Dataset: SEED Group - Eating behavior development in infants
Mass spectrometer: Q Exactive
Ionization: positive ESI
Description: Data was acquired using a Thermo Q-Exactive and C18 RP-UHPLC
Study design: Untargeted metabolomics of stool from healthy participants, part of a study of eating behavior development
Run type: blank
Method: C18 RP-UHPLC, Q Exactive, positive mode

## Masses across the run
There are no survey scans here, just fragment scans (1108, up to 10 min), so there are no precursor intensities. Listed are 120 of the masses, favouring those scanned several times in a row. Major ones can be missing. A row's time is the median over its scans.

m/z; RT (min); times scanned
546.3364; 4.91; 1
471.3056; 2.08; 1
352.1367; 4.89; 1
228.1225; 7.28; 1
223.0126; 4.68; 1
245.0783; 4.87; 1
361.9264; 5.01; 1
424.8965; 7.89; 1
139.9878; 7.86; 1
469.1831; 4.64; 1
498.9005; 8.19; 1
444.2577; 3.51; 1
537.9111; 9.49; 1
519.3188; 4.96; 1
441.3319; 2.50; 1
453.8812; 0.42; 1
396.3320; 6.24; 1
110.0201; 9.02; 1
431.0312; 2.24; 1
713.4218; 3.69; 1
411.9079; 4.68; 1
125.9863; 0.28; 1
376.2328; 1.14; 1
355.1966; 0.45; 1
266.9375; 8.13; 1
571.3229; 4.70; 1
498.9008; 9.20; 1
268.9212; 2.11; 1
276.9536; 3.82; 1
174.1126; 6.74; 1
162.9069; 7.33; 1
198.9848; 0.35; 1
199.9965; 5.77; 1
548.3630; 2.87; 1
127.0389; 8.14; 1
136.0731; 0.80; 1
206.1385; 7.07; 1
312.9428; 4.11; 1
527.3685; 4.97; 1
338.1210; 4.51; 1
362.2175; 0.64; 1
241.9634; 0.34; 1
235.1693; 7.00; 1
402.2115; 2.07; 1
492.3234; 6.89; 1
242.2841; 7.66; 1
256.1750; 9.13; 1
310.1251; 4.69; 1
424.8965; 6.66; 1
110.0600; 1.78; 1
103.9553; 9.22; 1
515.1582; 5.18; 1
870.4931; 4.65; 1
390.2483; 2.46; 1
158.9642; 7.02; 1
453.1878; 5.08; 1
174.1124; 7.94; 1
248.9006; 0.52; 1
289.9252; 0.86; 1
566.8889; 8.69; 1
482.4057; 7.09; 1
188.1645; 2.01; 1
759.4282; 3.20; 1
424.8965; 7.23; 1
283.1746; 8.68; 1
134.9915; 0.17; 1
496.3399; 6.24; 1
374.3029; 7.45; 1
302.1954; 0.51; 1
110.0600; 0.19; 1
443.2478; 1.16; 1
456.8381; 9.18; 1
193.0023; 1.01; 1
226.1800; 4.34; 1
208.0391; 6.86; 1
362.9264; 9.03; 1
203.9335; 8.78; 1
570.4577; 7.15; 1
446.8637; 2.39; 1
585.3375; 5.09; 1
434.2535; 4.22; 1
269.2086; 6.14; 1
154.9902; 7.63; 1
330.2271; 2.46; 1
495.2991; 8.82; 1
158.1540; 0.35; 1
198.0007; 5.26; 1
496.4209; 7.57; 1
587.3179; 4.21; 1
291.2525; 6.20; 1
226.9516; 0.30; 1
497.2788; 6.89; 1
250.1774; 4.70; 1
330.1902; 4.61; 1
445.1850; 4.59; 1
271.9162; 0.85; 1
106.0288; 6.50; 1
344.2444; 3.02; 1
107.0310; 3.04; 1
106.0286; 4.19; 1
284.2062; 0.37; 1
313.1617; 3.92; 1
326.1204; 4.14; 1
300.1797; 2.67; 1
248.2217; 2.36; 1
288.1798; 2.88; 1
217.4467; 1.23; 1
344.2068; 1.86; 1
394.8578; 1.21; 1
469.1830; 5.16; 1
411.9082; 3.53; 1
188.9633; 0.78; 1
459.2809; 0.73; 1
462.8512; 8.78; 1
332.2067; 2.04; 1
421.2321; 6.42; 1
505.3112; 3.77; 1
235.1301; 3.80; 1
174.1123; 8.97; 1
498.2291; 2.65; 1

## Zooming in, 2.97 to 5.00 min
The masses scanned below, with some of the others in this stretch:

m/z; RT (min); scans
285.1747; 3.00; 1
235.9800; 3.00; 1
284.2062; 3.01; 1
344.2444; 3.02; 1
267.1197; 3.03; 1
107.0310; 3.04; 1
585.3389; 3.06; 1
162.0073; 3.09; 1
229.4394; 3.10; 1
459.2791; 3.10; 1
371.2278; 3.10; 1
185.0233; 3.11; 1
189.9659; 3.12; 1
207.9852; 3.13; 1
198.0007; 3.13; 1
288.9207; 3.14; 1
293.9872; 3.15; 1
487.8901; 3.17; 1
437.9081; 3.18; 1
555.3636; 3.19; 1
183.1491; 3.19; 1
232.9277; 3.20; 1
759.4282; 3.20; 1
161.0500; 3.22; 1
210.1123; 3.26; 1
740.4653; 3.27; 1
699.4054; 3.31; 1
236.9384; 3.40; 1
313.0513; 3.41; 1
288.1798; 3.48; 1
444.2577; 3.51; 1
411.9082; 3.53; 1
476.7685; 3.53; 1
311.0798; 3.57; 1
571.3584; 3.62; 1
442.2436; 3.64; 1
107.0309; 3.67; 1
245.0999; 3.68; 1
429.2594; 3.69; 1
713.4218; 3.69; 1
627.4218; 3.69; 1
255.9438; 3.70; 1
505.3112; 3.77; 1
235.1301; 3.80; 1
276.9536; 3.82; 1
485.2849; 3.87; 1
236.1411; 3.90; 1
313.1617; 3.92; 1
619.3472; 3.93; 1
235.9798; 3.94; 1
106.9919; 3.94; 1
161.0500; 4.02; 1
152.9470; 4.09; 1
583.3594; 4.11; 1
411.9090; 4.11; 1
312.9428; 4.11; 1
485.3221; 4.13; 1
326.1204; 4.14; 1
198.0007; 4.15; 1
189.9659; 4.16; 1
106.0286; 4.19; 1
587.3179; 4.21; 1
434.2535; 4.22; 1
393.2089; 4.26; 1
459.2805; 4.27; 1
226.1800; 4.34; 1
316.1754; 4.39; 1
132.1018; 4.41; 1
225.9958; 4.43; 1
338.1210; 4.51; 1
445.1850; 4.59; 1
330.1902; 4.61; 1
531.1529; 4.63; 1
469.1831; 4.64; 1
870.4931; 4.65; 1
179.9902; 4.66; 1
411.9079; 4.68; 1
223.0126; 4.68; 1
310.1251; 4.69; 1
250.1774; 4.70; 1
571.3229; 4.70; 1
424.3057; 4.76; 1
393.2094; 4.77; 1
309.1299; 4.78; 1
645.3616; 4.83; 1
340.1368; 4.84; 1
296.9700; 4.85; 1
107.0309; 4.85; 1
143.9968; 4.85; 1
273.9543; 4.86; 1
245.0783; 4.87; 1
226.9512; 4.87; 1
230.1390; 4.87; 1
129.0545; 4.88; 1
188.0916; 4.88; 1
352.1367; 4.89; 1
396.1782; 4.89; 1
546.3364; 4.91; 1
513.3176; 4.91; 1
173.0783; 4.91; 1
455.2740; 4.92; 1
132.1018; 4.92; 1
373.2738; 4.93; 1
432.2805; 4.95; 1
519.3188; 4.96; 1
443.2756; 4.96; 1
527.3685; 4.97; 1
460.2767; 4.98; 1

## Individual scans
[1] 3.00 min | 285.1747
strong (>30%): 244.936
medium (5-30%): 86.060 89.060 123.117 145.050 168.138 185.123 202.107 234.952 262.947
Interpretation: Low-mass fragments fit 123.117 C9H15+, 86.060 C4H8NO+. No confident formula. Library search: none.

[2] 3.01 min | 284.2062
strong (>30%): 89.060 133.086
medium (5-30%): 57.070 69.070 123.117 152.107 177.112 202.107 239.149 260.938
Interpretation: Best ion formula, uncertain: C12H30NO6+.
Peak formulas, by exact mass: m/z 239.149 C10H23O6+; m/z 152.107 C9H14NO+; m/z 133.086 C6H13O3+; m/z 123.117 C9H15+; m/z 89.060 C4H9O2+; m/z 69.070 C5H9+; m/z 57.070 C4H9+

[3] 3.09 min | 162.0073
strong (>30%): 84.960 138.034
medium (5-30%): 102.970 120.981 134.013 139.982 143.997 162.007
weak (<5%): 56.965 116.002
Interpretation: Likely metal adduct ion.

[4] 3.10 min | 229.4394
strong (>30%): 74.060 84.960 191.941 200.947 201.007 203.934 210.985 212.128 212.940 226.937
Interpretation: No confident formula. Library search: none.

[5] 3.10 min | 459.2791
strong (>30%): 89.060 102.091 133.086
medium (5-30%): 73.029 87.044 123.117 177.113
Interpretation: Composition C20H43O11+; not identified further. This scan alone may not settle the call.
Peak formulas, by exact mass: m/z 177.113 C8H17O4+; m/z 133.086 C6H13O3+; m/z 123.117 C9H15+; m/z 89.060 C4H9O2+; m/z 87.044 C4H7O2+; m/z 73.029 C3H5O2+

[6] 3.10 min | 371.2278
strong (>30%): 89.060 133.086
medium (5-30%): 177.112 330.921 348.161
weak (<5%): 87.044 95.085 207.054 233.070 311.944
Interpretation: [M+H]+ of C16H34O9, probably Octaethylene glycol, OCCOCCOCCOCCOCCOCCOCCOCCO.
Possible structures for C16H34O9 [M+H]+ (probability): 88% Octaethylene glycol, OCCOCCOCCOCCOCCOCCOCCOCCO; 12% something else
Peak formulas, by exact mass: m/z 177.112 C8H17O4+ from *CCOCCOCCOCCO; m/z 133.086 C6H13O3+ from *CCOCCOCCO; m/z 95.085 C7H11+; m/z 89.060 C4H9O2+ from *CCOCCO; m/z 87.044 C4H7O2+

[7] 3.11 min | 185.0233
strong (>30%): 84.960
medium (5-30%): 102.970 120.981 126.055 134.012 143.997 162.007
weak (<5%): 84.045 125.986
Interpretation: Likely calcium adduct ion: CaC5H9N2O3+.

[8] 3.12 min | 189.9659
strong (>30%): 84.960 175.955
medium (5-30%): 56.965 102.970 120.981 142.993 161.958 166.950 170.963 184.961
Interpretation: Likely inorganic or metal-containing ion.

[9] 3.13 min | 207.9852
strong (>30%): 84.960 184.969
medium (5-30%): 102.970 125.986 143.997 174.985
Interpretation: Likely inorganic or metal-containing ion.

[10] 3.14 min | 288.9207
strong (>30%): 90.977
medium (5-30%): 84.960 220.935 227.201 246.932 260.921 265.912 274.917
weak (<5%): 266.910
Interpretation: Likely inorganic or metal-containing ion.

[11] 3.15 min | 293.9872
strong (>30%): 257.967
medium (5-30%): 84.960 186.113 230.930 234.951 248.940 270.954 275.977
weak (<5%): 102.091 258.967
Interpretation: Likely inorganic or metal-containing ion.

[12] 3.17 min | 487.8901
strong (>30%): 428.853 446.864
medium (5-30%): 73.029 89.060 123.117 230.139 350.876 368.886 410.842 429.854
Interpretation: Likely inorganic or metal-containing ion.

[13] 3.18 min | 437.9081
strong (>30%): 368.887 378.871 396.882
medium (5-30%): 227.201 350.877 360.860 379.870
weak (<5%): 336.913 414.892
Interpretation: Likely inorganic or metal-containing ion.

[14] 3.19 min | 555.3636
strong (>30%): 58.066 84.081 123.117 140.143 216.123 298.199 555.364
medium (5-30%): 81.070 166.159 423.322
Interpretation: Likely formula C29H50N2O8 ([M+H]+, ion C29H51N2O8+).
Peak formulas, by exact mass: m/z 555.364 precursor; m/z 423.322 C24H43N2O4+; m/z 216.123 C10H18NO4+; m/z 166.159 C11H20N+; m/z 140.143 C9H18N+; m/z 123.117 C9H15+; m/z 84.081 C5H10N+; m/z 81.070 C6H9+; m/z 58.066 C3H8N+

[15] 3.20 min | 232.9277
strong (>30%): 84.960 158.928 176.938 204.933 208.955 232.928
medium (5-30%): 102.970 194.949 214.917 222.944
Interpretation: Likely inorganic or metal-containing ion.

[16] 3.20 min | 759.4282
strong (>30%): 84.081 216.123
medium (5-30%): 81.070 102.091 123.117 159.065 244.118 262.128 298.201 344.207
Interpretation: Best ion formula, uncertain: C38H59N6O10+. This ion alone may not settle the call.
Peak formulas, by exact mass: m/z 159.065 C7H11O4+; m/z 123.117 C9H15+; m/z 102.091 C5H12NO+; m/z 84.081 C5H10N+; m/z 81.070 C6H9+

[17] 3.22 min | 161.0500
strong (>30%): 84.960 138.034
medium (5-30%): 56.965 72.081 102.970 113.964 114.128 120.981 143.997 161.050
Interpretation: No confident formula. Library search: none.

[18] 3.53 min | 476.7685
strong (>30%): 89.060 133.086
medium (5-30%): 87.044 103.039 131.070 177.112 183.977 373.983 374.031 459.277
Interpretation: Low-mass fragments fit 133.086 C6H13O3+, 131.070 C6H11O3+, 103.039 C4H7O3+, 89.060 C4H9O2+, 87.044 C4H7O2+. Possible markers: 133.086 (polyethylene glycol unit), 89.060 (polyethylene glycol unit). No confident formula. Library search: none.

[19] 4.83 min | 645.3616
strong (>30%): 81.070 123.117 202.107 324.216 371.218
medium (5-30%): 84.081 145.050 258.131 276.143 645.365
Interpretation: Low-mass fragments fit 123.117 C9H15+, 84.081 C5H10N+, 81.070 C6H9+. No confident formula. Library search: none.

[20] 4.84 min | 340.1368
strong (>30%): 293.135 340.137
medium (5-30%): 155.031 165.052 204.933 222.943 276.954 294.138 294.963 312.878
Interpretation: Best ion formula, uncertain: C14H23NNaO7+.

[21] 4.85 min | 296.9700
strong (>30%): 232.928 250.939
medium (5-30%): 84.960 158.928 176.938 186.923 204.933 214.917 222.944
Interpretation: Likely inorganic or metal-containing ion.

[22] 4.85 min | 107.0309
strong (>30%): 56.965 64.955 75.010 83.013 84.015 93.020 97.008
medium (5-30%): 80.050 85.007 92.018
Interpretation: No confident formula. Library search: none.

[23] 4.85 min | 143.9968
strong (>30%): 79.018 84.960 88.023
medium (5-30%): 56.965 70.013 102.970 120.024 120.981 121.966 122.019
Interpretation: Low-mass fragments fit 79.018 C5H3O+. No confident formula. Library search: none.

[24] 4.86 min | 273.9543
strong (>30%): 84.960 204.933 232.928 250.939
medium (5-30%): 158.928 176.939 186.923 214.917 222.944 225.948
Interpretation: Likely inorganic or metal-containing ion.

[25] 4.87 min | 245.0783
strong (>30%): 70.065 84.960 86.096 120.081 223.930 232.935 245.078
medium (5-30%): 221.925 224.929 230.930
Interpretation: Low-mass fragments fit 86.096 C5H12N+, 70.065 C4H8N+. Possible markers: 86.096 (leucine or isoleucine immonium), 70.065 (proline immonium). No confident formula. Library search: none.

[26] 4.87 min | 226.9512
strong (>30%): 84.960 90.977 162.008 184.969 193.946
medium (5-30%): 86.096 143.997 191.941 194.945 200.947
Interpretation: Likely salt cluster ion.

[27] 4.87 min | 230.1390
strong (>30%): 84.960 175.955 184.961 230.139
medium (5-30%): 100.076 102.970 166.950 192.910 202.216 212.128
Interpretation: Best ion formula, uncertain: C11H20NO4+. This ion alone may not settle the call. Much of the strong signal is not assigned to this ion.

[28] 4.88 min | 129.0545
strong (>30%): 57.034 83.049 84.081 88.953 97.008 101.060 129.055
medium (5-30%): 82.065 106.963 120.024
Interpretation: Precursor loses CO to 101.060, CH2O2 to 83.049. Low-mass fragments fit 101.060 C5H9O2+, 83.049 C5H7O+, 57.034 C3H5O+. No confident formula. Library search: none.

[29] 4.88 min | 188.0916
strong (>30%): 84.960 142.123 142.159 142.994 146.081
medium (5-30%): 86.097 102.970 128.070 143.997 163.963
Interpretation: Best ion formula, uncertain: C8H14NO4+. Much of the strong signal is not assigned to this ion.

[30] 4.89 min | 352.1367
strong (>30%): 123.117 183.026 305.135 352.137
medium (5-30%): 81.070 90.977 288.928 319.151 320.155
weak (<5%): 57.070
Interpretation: Low-mass fragments fit 123.117 C9H15+, 81.070 C6H9+. Ranked ion formulas (unconfirmed): C15H23NNaO7+ 0.33; C21H22NO2S+ 0.31. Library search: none.

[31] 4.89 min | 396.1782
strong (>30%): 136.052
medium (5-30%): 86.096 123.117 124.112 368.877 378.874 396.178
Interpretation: Low-mass fragments fit 124.112 C8H14N+, 123.117 C9H15+, 86.096 C5H12N+. Ranked ion formulas (unconfirmed): C16H31NO8P+ 0.59; C23H26NO5+ 0.09. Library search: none.

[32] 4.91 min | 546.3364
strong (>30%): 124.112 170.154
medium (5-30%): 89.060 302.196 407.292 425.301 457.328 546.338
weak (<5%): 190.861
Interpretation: Low-mass fragments fit 170.154 C10H20NO+, 124.112 C8H14N+, 89.060 C4H9O2+. No confident formula. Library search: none.

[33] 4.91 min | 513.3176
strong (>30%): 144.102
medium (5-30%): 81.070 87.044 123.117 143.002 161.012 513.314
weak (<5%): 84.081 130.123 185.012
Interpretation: Best ion formula, uncertain: C29H46NaO6+. This ion alone may not settle the call. Much of the strong signal is not assigned to this ion.

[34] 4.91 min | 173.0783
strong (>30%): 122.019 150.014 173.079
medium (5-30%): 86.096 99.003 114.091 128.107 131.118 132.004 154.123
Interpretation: No confident formula. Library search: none.

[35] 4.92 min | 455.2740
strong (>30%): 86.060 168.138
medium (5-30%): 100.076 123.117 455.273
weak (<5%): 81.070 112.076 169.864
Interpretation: Low-mass fragments fit 123.117 C9H15+, 100.076 C5H10NO+, 86.060 C4H8NO+. Ranked ion formulas (unconfirmed): C23H39N2O7+ 0.25. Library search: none.

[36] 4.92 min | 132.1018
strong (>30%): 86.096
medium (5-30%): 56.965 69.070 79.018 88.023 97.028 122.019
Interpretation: Tentatively Leucine, CC(C)CC(N)C(=O)O or a related isomer (C6H13NO2, [M+H]+).
Peak formulas, by exact mass: m/z 86.096 C5H12N+; m/z 69.070 C5H9+

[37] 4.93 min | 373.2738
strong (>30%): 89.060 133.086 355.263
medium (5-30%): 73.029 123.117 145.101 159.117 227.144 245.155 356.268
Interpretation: Likely cholic acid, CC(CCC(=O)O)C1CCC2C3C(O)CC4CC(O)CCC4(C)C3CC(O)C12C or a close isomer (C24H40O5, [M+H-2H2O]+).
Possible structures for C24H40O5 [M+H-2H2O]+ (probability): 29% cholic acid, CC(CCC(=O)O)C1CCC2C3C(O)CC4CC(O)CCC4(C)C3CC(O)C12C; 8% CC(CCC(=O)O)C1C(O)CC2C3C(O)CC4CCCCC4(C)C3CC(O)C21C; 8% CC(CCC(=O)O)C1CCC2C3C(O)CC4(O)CCCCC4(C)C3CC(O)C12C; 4% 3alpha,12alpha,15alpha-Trihydroxy-5beta-cholan-24-oic Acid, CC(CCC(=O)O)C1CC(O)C2C3CCC4CC(O)CCC4(C)C3CC(O)C12C; 51% something else
Peak formulas, by exact mass: m/z 355.263 C24H35O2+; m/z 245.155 C16H21O2+; m/z 227.144 C16H19O+; m/z 159.117 C12H15+; m/z 145.101 C11H13+; m/z 123.117 C9H15+; m/z 73.029 C3H5O2+

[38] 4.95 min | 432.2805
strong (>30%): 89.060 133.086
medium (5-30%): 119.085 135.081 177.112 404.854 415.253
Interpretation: [M+NH4]+ of C18H38O10, probably Nonaethylene glycol, OCCOCCOCCOCCOCCOCCOCCOCCOCCO.
Possible structures for C18H38O10 [M+NH4]+ (probability): 86% Nonaethylene glycol, OCCOCCOCCOCCOCCOCCOCCOCCOCCO; 14% something else
Peak formulas, by exact mass: m/z 415.253 C18H39O10+; m/z 177.112 C8H17O4+ from *CCOCCOCCOCCO; m/z 135.081 C9H11O+; m/z 133.086 C6H13O3+ from *CCOCCOCCO; m/z 119.085 C9H11+; m/z 89.060 C4H9O2+ from *CCOCCO

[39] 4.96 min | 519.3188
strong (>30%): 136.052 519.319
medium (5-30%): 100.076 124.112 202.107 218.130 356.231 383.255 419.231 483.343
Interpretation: Precursor loses HCl to 483.343. Low-mass fragments fit 124.112 C8H14N+, 100.076 C5H10NO+. Ranked ion formulas (unconfirmed): C25H48N2O7P+ 0.30. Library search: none.

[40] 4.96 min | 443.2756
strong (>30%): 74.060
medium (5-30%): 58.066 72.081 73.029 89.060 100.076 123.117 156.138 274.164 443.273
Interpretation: Likely formula C22H38N2O7 ([M+H]+, ion C22H39N2O7+).
Peak formulas, by exact mass: m/z 443.273 precursor; m/z 274.164 C13H24NO5+; m/z 156.138 C9H18NO+; m/z 123.117 C9H15+; m/z 100.076 C5H10NO+; m/z 89.060 C4H9O2+; m/z 74.060 C3H8NO+; m/z 73.029 C3H5O2+; m/z 72.081 C4H10N+; m/z 58.066 C3H8N+

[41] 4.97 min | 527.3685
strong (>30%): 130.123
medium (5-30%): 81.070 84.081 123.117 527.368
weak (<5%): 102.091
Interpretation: Best ion formula, uncertain: C28H51N2O7+. This ion alone may not settle the call.
Peak formulas, by exact mass: m/z 527.368 precursor; m/z 130.123 C7H16NO+; m/z 123.117 C9H15+; m/z 102.091 C5H12NO+; m/z 84.081 C5H10N+; m/z 81.070 C6H9+

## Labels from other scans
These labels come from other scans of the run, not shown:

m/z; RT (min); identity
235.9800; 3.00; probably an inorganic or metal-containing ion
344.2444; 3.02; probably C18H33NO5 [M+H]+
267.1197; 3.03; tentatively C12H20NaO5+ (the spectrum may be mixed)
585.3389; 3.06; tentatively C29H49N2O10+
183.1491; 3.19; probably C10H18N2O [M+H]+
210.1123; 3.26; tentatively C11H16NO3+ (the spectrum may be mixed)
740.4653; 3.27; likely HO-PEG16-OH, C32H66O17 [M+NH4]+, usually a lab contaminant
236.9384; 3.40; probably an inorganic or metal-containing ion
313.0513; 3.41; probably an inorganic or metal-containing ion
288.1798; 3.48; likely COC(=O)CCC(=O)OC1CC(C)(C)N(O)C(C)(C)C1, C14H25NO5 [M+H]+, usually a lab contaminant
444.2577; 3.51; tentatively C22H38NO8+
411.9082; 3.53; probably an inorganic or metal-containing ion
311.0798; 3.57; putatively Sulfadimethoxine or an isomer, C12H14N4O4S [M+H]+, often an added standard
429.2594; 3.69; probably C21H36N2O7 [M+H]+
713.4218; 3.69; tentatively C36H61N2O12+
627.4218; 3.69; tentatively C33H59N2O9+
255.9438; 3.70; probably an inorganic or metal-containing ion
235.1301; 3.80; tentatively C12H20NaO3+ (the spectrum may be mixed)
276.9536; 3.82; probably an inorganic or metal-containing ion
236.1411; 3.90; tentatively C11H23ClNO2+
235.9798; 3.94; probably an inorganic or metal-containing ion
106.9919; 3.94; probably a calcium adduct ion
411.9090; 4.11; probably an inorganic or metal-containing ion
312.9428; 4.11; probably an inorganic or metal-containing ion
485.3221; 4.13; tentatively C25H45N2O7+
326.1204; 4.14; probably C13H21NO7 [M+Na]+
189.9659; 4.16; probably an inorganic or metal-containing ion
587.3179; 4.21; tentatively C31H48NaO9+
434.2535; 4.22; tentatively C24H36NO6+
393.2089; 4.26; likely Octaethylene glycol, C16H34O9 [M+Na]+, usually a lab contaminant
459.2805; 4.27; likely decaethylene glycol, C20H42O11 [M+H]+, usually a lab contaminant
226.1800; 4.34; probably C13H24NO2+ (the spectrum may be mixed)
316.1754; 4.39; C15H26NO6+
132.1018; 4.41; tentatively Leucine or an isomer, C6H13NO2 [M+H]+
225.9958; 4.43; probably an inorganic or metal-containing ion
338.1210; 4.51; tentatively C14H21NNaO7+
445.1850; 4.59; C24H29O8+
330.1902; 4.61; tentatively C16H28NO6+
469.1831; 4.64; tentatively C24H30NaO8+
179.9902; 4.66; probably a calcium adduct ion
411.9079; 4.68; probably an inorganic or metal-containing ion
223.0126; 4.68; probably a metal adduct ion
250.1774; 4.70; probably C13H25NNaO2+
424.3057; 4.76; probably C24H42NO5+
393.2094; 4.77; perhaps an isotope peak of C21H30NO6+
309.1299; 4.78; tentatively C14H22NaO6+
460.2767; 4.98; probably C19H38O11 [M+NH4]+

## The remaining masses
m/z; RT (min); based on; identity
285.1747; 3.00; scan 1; unassigned
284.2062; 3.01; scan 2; tentatively C12H30NO6+
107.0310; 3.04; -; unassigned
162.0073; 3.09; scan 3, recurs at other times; probably a metal adduct ion (perhaps background, or a peak's tail)
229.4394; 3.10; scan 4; unassigned
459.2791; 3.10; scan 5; probably C20H43O11+
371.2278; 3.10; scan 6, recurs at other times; likely Octaethylene glycol, C16H34O9 [M+H]+, usually a lab contaminant (perhaps background, or a peak's tail)
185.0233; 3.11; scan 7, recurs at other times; probably a calcium adduct ion (perhaps background, or a peak's tail)
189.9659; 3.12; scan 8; probably an inorganic or metal-containing ion
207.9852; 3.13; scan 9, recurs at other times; probably an inorganic or metal-containing ion (perhaps background, or a peak's tail)
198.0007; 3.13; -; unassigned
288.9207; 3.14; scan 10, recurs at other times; probably an inorganic or metal-containing ion (perhaps background, or a peak's tail)
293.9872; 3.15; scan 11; probably an inorganic or metal-containing ion
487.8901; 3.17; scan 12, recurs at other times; probably an inorganic or metal-containing ion (perhaps background, or a peak's tail)
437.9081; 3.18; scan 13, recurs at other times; probably an inorganic or metal-containing ion (perhaps background, or a peak's tail)
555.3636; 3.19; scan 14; probably C29H50N2O8 [M+H]+
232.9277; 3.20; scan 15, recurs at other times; probably an inorganic or metal-containing ion (perhaps background, or a peak's tail)
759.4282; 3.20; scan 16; tentatively C38H59N6O10+
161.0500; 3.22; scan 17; unassigned
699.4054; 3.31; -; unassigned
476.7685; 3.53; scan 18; unassigned
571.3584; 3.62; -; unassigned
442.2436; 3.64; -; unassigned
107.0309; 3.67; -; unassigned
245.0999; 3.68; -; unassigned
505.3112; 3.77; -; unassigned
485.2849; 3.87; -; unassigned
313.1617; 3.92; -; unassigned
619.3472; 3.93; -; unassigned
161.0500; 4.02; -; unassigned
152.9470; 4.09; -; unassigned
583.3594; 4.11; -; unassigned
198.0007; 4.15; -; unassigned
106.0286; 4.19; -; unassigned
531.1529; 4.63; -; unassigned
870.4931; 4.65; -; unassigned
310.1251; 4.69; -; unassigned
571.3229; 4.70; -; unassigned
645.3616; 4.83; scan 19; unassigned
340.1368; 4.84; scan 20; tentatively C14H23NNaO7+
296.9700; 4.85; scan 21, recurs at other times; probably an inorganic or metal-containing ion (perhaps background, or a peak's tail)
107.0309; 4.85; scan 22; unassigned
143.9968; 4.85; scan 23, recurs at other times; unassigned (perhaps background, or a peak's tail)
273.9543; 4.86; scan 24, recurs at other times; probably an inorganic or metal-containing ion (perhaps background, or a peak's tail)
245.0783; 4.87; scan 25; unassigned
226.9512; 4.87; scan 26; probably a salt cluster ion
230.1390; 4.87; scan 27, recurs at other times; tentatively C11H20NO4+ (the spectrum may be mixed) (perhaps background, or a peak's tail)
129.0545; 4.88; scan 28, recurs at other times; unassigned (perhaps background, or a peak's tail)
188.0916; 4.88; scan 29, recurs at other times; tentatively C8H14NO4+ (the spectrum may be mixed) (perhaps background, or a peak's tail)
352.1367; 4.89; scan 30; unassigned
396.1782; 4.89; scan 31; unassigned
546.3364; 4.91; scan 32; unassigned
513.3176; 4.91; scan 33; tentatively C29H46NaO6+ (the spectrum may be mixed)
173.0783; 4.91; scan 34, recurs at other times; unassigned (perhaps background, or a peak's tail)
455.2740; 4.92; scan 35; unassigned
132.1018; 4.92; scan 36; tentatively Leucine or an isomer, C6H13NO2 [M+H]+
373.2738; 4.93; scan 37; likely cholic acid or an isomer, C24H40O5 [M+H-2H2O]+
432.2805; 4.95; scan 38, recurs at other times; likely Nonaethylene glycol, C18H38O10 [M+NH4]+, usually a lab contaminant (perhaps background, or a peak's tail)
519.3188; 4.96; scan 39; unassigned
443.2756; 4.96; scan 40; probably C22H38N2O7 [M+H]+
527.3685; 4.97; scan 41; tentatively C28H51N2O7+